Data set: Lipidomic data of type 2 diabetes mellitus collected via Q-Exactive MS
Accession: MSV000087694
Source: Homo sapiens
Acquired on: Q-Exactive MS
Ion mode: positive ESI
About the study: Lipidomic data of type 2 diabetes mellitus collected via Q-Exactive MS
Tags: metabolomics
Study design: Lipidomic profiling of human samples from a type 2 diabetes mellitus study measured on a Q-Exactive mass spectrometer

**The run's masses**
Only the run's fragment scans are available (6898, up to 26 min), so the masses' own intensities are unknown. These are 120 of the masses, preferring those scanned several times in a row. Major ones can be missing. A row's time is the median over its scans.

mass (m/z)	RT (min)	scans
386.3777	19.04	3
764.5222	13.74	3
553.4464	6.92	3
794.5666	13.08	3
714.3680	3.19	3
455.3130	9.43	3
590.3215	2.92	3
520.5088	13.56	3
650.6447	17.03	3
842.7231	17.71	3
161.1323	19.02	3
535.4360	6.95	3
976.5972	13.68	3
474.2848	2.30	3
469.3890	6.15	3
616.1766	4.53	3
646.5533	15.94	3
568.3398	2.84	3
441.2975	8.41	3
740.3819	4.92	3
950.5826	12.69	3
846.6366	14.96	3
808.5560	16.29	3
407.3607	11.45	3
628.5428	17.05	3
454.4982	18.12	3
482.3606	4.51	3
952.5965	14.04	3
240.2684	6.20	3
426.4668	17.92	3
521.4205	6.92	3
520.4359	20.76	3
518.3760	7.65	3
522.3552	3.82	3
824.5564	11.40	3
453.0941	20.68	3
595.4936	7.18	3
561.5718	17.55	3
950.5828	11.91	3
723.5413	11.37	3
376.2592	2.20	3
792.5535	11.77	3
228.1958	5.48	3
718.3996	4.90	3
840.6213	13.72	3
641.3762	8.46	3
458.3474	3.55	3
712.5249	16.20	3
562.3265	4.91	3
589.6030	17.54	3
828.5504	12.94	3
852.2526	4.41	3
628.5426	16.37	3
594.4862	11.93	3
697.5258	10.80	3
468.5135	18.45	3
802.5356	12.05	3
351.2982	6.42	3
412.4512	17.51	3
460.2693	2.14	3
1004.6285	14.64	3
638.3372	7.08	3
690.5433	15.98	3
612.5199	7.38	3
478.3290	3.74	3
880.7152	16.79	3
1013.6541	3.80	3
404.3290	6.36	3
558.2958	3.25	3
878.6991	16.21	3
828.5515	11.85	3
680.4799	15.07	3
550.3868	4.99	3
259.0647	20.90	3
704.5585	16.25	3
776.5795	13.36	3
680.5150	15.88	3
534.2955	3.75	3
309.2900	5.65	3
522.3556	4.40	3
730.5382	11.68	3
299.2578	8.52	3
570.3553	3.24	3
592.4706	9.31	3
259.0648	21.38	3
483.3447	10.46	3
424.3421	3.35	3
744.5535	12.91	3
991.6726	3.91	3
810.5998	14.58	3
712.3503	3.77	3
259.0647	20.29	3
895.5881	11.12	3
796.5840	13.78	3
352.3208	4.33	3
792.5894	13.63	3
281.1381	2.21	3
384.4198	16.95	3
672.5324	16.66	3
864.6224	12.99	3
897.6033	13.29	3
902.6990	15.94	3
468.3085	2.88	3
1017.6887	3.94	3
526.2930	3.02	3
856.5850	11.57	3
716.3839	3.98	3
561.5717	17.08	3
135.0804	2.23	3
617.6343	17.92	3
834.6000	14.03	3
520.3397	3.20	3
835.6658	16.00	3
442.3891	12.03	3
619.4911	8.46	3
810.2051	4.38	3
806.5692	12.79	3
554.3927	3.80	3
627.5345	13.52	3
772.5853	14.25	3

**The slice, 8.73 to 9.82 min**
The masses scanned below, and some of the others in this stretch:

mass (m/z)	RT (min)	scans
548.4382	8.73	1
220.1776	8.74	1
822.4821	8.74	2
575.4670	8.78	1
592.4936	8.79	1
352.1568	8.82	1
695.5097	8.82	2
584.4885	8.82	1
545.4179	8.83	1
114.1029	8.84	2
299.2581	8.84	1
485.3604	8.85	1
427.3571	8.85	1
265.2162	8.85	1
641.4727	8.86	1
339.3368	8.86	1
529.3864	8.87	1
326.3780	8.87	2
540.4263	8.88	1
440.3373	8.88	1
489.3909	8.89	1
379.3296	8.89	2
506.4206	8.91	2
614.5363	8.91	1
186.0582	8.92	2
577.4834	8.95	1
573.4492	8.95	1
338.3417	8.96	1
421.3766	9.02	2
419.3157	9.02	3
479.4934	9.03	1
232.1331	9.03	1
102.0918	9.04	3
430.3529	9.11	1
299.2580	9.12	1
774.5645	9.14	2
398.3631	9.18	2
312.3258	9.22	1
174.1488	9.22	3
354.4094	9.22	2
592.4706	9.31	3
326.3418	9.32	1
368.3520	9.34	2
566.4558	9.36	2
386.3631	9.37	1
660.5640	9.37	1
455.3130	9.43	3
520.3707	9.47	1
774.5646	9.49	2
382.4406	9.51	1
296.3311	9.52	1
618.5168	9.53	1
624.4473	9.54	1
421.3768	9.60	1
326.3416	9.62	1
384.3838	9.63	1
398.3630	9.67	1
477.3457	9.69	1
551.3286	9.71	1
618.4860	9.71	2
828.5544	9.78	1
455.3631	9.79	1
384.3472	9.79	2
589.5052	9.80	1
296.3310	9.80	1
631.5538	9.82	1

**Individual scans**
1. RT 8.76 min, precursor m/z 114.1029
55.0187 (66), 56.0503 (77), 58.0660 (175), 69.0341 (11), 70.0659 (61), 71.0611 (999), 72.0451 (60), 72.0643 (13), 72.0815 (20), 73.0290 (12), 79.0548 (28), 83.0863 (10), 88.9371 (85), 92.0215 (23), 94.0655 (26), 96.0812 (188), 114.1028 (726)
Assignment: C5H12N3+; most likely C5H11N3 as [M+H]+. No structure assigned.
Annotated peaks: 114.1028 = C5H12N3+ (precursor) | 71.0611 = C3H7N2+ (C2H5N lost) | 70.0659 = C4H8N+ (CH4N2 lost) | 58.0660 = C3H8N+ (C2H4N2 lost) | 56.0503 = C3H6N+ (C2H6N2 lost)

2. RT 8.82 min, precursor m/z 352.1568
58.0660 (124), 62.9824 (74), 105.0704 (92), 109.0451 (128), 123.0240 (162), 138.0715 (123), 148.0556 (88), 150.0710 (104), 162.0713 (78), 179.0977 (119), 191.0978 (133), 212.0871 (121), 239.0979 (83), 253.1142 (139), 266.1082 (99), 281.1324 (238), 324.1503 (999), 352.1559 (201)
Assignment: Low-mass fragments fit 105.0704 C8H9+.

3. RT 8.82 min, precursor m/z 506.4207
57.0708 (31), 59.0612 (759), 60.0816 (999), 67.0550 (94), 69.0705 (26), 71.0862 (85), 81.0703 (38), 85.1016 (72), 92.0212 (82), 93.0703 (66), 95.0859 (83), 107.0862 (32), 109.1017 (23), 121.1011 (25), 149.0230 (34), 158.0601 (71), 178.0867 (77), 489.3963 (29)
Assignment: Tentative composition C31H56NO4+. This spectrum alone may not be enough to confirm it.
Annotated peaks: 178.0867 = C10H12NO2+ | 158.0601 = C10H8NO+ | 95.0859 = C7H11+ | 93.0703 = C7H9+ | 85.1016 = C6H13+ | 71.0862 = C5H11+ | 67.0550 = C5H7+

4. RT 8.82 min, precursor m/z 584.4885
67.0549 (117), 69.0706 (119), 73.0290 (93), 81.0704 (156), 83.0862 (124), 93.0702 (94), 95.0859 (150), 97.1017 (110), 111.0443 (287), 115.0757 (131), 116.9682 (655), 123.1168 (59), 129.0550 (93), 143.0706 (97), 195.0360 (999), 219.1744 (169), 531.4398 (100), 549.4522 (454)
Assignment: Precursor loses H2O + NH3 to 549.4522. Low-mass fragments fit 143.0706 C7H11O3+, 129.0550 C6H9O3+, 123.1168 C9H15+, 115.0757 C6H11O2+, 111.0443 C6H7O2+, 97.1017 C7H13+, 95.0859 C7H11+, 93.0702 C7H9+, 83.0862 C6H11+, 81.0704 C6H9+, 73.0290 C3H5O2+, 69.0706 C5H9+, 67.0549 C5H7+.

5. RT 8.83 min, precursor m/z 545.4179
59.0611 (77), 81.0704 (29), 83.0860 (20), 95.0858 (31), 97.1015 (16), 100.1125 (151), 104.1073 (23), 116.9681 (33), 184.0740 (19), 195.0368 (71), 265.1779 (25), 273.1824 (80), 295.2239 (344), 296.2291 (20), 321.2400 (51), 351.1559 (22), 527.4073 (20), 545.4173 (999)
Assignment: Low-mass fragments fit 104.1073 C5H14NO+, 100.1125 C6H14N+, 95.0858 C7H11+, 83.0860 C6H11+, 81.0704 C6H9+, 59.0611 C2H7N2+.

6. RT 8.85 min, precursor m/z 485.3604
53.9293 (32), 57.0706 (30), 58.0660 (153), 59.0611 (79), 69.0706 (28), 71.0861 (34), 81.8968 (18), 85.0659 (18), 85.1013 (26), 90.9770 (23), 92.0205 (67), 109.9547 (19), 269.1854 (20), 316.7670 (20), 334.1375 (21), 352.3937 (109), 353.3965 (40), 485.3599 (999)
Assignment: Tentative composition C26H54KO5+. This ion alone may not settle the call.

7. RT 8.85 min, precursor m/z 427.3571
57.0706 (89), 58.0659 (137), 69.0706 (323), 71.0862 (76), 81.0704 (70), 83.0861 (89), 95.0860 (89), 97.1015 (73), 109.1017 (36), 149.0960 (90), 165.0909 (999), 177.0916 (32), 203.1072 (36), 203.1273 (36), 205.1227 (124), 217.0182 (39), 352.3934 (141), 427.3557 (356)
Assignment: Tentatively CC(C)=CCCC(C)=CCCC(C)CCCC1(C)CCc2c(C)c(O)c(C)c(C)c2O1 or a related isomer (C29H46O2, [M+H]+). Class: Prenol lipids.
Chance of each structure for C29H46O2 [M+H]+: 0.30 CC(C)=CCCC(C)=CCCC(C)CCCC1(C)CCc2c(C)c(O)c(C)c(C)c2O1 | 0.70 other
Annotated peaks: 427.3557 = C29H47O2+ (precursor) | 205.1227 = C13H17O2+ | 165.0909 = C10H13O2+ | 149.0960 = C10H13O+ | 97.1015 = C7H13+ | 95.0860 = C7H11+ | 83.0861 = C6H11+ | 81.0704 = C6H9+ | 71.0862 = C5H11+ | 69.0706 = C5H9+ | 57.0706 = C4H9+

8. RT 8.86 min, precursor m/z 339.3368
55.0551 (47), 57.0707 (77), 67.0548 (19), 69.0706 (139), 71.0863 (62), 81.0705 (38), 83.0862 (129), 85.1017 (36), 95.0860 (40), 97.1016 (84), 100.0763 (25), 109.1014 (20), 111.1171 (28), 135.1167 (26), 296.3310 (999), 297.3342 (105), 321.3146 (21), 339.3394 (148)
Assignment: Ion formula C21H43N2O+; adduct and structure open.

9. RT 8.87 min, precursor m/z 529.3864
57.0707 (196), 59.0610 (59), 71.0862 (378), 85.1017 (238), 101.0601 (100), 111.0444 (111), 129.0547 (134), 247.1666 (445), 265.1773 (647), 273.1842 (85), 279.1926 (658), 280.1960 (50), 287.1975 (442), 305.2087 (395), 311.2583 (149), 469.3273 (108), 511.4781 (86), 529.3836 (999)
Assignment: Low-mass fragments fit 129.0547 C6H9O3+, 111.0444 C6H7O2+, 101.0601 C5H9O2+, 85.1017 C6H13+, 71.0862 C5H11+, 59.0610 C2H7N2+.

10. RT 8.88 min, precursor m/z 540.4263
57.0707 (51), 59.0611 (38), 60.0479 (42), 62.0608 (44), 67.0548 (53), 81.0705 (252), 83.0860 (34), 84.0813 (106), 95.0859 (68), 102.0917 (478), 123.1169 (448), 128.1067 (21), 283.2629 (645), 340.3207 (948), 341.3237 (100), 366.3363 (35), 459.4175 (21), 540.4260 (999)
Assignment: C31H58NO6+; most likely C31H57NO6 as [M+H]+. No structure assigned.

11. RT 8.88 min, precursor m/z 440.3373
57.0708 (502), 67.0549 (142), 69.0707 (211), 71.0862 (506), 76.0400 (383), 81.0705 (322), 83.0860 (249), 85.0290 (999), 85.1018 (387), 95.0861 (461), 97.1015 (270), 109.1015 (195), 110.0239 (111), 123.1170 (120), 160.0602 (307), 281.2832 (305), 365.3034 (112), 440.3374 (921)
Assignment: Tentative composition C25H46NO5+.
Annotated peaks: 440.3374 = C25H46NO5+ (precursor) | 160.0602 = C6H10NO4+ | 123.1170 = C9H15+ | 110.0239 = C5H4NO2+ | 109.1015 = C8H13+ | 97.1015 = C7H13+ | 95.0861 = C7H11+ | 85.1018 = C6H13+ | 85.0290 = C4H5O2+ | 83.0860 = C6H11+ | 81.0705 = C6H9+ | 76.0400 = C2H6NO2+ | 71.0862 = C5H11+ | 69.0707 = C5H9+ | 67.0549 = C5H7+ | 57.0708 = C4H9+

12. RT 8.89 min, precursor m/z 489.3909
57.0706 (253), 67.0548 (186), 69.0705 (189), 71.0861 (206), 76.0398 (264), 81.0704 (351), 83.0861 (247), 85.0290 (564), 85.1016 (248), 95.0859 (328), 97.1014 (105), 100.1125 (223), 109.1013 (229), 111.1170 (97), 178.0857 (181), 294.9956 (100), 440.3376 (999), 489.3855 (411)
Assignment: Low-mass fragments fit 111.1170 C8H15+, 109.1013 C8H13+, 100.1125 C6H14N+, 97.1014 C7H13+, 95.0859 C7H11+, 85.1016 C6H13+, 85.0290 C4H5O2+, 83.0861 C6H11+, 81.0704 C6H9+, 76.0398 C2H6NO2+, 71.0861 C5H11+, 69.0705 C5H9+, 67.0548 C5H7+, 57.0706 C4H9+.

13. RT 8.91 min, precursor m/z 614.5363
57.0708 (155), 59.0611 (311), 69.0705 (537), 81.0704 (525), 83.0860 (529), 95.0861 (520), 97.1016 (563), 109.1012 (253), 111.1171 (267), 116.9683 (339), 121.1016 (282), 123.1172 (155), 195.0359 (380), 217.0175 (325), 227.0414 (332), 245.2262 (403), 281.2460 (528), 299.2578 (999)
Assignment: Tentative composition C36H72NO6+.
Annotated peaks: 123.1172 = C9H15+ | 121.1016 = C9H13+ | 111.1171 = C8H15+ | 109.1012 = C8H13+ | 97.1016 = C7H13+ | 95.0861 = C7H11+ | 83.0860 = C6H11+ | 81.0704 = C6H9+ | 69.0705 = C5H9+ | 57.0708 = C4H9+

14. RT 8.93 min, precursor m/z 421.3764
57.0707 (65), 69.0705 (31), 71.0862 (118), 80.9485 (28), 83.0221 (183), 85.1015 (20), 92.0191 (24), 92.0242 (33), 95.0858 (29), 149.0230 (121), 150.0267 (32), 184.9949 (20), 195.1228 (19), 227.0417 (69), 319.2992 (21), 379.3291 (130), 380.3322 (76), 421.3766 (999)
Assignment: Low-mass fragments fit 95.0858 C7H11+, 92.0242 C4H2N3+, 85.1015 C6H13+, 71.0862 C5H11+, 69.0705 C5H9+.

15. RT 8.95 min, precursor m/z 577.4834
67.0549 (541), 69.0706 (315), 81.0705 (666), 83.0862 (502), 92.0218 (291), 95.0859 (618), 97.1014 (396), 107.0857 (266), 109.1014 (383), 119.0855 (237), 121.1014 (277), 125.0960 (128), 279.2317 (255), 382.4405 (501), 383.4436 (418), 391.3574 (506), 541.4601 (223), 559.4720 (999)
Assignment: Low-mass fragments fit 125.0960 C8H13O+, 121.1014 C9H13+, 119.0855 C9H11+, 109.1014 C8H13+, 107.0857 C8H11+, 97.1014 C7H13+, 95.0859 C7H11+, 83.0862 C6H11+, 81.0705 C6H9+, 67.0549 C5H7+.

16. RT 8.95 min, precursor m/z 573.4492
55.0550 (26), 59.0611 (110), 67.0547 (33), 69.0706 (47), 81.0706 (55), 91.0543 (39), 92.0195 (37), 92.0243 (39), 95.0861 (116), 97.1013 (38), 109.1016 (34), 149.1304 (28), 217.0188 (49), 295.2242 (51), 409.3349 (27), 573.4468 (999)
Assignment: Low-mass fragments fit 109.1016 C8H13+, 97.1013 C7H13+, 95.0861 C7H11+, 92.0243 C4H2N3+, 91.0543 C7H7+, 81.0706 C6H9+, 69.0706 C5H9+, 67.0547 C5H7+.

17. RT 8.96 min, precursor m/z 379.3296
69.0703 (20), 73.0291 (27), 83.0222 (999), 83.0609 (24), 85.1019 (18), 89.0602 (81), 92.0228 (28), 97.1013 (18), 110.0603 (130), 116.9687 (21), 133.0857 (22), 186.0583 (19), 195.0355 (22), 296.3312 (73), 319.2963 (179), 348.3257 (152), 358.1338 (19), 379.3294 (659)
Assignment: Low-mass fragments fit 110.0603 C6H8NO+, 89.0602 C4H9O2+.

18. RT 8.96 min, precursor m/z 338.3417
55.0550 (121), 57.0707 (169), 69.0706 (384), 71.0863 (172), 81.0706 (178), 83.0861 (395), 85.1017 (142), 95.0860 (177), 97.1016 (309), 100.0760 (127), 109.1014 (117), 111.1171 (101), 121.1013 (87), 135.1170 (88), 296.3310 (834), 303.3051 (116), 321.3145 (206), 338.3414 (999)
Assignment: C22H44NO+; most likely C22H43NO as [M+H]+. No structure assigned.
Annotated peaks: 338.3414 = C22H44NO+ (precursor) | 303.3051 = C22H39+ (H2O + NH3 lost) | 135.1170 = C10H15+ | 121.1013 = C9H13+ | 111.1171 = C8H15+ | 109.1014 = C8H13+ | 100.0760 = C5H10NO+ | 97.1016 = C7H13+ | 95.0860 = C7H11+ | 85.1017 = C6H13+ | 83.0861 = C6H11+ | 81.0706 = C6H9+ | 71.0863 = C5H11+ | 69.0706 = C5H9+ | 57.0707 = C4H9+ | 55.0550 = C4H7+

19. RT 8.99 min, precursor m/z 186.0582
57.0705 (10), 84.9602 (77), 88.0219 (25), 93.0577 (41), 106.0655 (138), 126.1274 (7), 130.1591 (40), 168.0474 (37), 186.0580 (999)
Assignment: Tentative composition C8H12NO2S+.
Annotated peaks: 186.0580 = C8H12NO2S+ (precursor) | 168.0474 = C8H10NOS+ (H2O lost) | 106.0655 = C7H8N+ (CH4O2S lost) | 93.0577 = C6H7N+• | 88.0219 = C3H6NS+ (C5H6O2 lost) | 57.0705 = C4H9+

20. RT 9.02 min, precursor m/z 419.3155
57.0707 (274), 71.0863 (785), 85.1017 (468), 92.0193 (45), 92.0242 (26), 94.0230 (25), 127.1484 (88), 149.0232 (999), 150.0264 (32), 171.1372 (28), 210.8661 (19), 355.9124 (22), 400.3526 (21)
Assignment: C26H43O4+; most likely C26H42O4 as [M+H]+. No structure assigned. Class: Benzene and substituted derivatives.
Annotated peaks: 149.0232 = C8H5O3+ | 127.1484 = C9H19+ | 85.1017 = C6H13+ | 71.0863 = C5H11+ | 57.0707 = C4H9+

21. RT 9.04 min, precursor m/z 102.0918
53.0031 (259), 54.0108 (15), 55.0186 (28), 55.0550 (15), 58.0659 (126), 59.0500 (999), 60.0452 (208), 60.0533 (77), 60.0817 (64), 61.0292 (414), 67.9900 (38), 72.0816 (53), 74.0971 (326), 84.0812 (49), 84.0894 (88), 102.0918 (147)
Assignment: Tentative composition C5H12NO+.
Annotated peaks: 102.0918 = C5H12NO+ (precursor) | 84.0812 = C5H10N+ (H2O lost) | 74.0971 = C4H12N+ (CO lost) | 72.0816 = C4H10N+ (CH2O lost) | 60.0817 = C3H10N+ (C2H2O lost) | 60.0452 = C2H6NO+ (C3H6 lost) | 59.0500 = C3H7O+ (C2H5N lost) | 58.0659 = C3H8N+ (C2H4O lost)

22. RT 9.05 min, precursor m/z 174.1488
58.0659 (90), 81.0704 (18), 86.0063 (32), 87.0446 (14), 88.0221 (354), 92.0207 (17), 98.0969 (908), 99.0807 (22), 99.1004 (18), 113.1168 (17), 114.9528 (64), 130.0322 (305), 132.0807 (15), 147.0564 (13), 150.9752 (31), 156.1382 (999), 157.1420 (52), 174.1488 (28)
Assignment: Ion formula C9H20NO2+; adduct and structure open.
Annotated peaks: 174.1488 = C9H20NO2+ (precursor) | 156.1382 = C9H18NO+ (H2O lost) | 98.0969 = C6H12N+ (C3H8O2 lost) | 58.0659 = C3H8N+

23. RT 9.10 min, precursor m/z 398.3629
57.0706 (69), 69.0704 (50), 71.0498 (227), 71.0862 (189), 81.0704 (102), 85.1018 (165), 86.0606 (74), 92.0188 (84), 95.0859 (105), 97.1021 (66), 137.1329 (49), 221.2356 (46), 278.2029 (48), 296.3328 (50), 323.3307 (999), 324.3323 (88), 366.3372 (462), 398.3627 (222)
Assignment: C24H48NO3+; most likely C24H47NO3 as [M+H]+. No structure assigned.
Annotated peaks: 398.3627 = C24H48NO3+ (precursor) | 366.3372 = C23H44NO2+ (CH4O lost) | 296.3328 = C20H42N+ | 137.1329 = C10H17+ | 97.1021 = C7H13+ | 95.0859 = C7H11+ | 86.0606 = C4H8NO+ | 85.1018 = C6H13+ | 81.0704 = C6H9+ | 71.0862 = C5H11+ | 71.0498 = C4H7O+ | 69.0704 = C5H9+ | 57.0706 = C4H9+

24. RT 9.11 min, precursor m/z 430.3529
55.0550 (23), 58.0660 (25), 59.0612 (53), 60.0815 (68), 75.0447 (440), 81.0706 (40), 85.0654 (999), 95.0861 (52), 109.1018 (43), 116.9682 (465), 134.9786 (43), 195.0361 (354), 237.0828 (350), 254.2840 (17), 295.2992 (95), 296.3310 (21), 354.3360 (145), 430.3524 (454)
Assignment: Low-mass fragments fit 95.0861 C7H11+, 85.0654 C5H9O+, 75.0447 C3H7O2+, 60.0815 C3H10N+.

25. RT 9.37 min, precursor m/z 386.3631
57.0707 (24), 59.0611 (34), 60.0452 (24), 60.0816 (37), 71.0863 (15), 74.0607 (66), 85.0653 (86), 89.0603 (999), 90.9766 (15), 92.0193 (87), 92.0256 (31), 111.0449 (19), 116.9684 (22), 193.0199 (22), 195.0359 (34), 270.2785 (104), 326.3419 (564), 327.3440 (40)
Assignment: Ion formula C23H48NO3+; adduct and structure open.
Annotated peaks: 326.3419 = C21H44NO+ (C2H4O2 lost) | 85.0653 = C5H9O+ | 74.0607 = C3H8NO+

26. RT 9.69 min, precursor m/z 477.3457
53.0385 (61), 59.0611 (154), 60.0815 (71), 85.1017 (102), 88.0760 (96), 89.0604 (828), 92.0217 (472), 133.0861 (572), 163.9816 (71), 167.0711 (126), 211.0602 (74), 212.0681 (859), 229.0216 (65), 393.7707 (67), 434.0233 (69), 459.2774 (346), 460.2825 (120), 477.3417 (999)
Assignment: Low-mass fragments fit 167.0711 C9H11O3+, 133.0861 C6H13O3+, 89.0604 C4H9O2+, 88.0760 C4H10NO+, 85.1017 C6H13+, 60.0815 C3H10N+, 53.0385 C4H5+.

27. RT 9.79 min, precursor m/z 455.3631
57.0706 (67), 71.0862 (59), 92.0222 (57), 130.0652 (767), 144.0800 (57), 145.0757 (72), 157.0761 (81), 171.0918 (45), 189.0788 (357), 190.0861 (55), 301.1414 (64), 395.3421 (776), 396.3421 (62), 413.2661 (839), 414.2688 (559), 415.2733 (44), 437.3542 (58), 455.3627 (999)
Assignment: Low-mass fragments fit 171.0918 C11H11N2+, 157.0761 C10H9N2+, 130.0652 C9H8N+, 71.0862 C5H11+.

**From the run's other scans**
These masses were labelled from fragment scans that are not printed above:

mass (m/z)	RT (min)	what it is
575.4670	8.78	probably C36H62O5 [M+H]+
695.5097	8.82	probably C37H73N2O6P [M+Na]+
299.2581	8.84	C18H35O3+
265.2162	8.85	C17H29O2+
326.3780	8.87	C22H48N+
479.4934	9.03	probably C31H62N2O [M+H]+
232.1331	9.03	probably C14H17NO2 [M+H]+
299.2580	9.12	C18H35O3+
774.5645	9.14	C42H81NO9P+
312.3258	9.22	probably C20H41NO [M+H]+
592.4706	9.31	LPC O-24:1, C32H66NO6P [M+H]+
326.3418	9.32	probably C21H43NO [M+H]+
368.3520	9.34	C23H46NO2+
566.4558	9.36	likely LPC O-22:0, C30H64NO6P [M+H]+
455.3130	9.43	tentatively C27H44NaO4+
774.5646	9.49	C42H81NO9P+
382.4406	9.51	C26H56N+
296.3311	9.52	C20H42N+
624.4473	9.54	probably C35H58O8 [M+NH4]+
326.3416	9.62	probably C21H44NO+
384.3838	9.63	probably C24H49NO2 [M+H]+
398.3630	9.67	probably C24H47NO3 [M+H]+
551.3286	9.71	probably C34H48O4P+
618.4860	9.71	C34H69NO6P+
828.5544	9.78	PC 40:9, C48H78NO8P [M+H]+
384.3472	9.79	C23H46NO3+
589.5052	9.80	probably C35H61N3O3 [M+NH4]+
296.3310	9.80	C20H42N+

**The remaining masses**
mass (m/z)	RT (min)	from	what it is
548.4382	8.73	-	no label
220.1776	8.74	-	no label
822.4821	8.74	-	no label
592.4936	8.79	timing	probably [M+NH4]+ of the molecule that gives 575.4670 (C36H62O5)
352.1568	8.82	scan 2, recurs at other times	no label (perhaps background, or a peak's tail)
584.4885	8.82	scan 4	no label
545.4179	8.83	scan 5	no label
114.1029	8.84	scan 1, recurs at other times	probably C5H11N3 [M+H]+ (perhaps background, or a peak's tail)
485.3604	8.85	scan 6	tentatively C26H54KO5+
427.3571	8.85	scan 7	tentatively CC(C)=CCCC(C)=CCCC(C)CCCC1(C)CCc2c(C)c(O)c(C)c(C)c2O1 or an isomer, C29H46O2 [M+H]+
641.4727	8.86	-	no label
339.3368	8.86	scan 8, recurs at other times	probably C21H43N2O+ (perhaps background, or a peak's tail)
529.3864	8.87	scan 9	no label
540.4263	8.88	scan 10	probably C31H57NO6 [M+H]+
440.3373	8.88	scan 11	tentatively C25H46NO5+
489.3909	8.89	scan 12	no label
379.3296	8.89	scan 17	no label
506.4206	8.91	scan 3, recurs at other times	tentatively C31H56NO4+ (perhaps background, or a peak's tail)
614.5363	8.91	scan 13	tentatively C36H72NO6+
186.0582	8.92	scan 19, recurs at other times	tentatively C8H12NO2S+ (perhaps background, or a peak's tail)
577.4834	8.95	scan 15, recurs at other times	no label (perhaps background, or a peak's tail)
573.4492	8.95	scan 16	no label
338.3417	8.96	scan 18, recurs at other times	probably C22H43NO [M+H]+ (perhaps background, or a peak's tail)
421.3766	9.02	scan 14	no label
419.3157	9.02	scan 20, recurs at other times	probably C26H42O4 [M+H]+ (perhaps background, or a peak's tail)
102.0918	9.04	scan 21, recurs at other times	tentatively C5H12NO+ (perhaps background, or a peak's tail)
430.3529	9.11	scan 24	no label
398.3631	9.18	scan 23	probably C24H47NO3 [M+H]+
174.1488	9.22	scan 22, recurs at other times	C9H20NO2+ (perhaps background, or a peak's tail)
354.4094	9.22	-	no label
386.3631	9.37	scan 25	C23H48NO3+
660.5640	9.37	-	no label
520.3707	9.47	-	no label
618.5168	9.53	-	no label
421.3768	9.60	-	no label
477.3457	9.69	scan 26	no label
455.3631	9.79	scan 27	no label
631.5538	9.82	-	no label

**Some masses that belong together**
- At 8.78 min, 2 masses probably come from one molecule, C36H62O5: 575.4670 [M+H]+ and 592.4936 [M+NH4]+.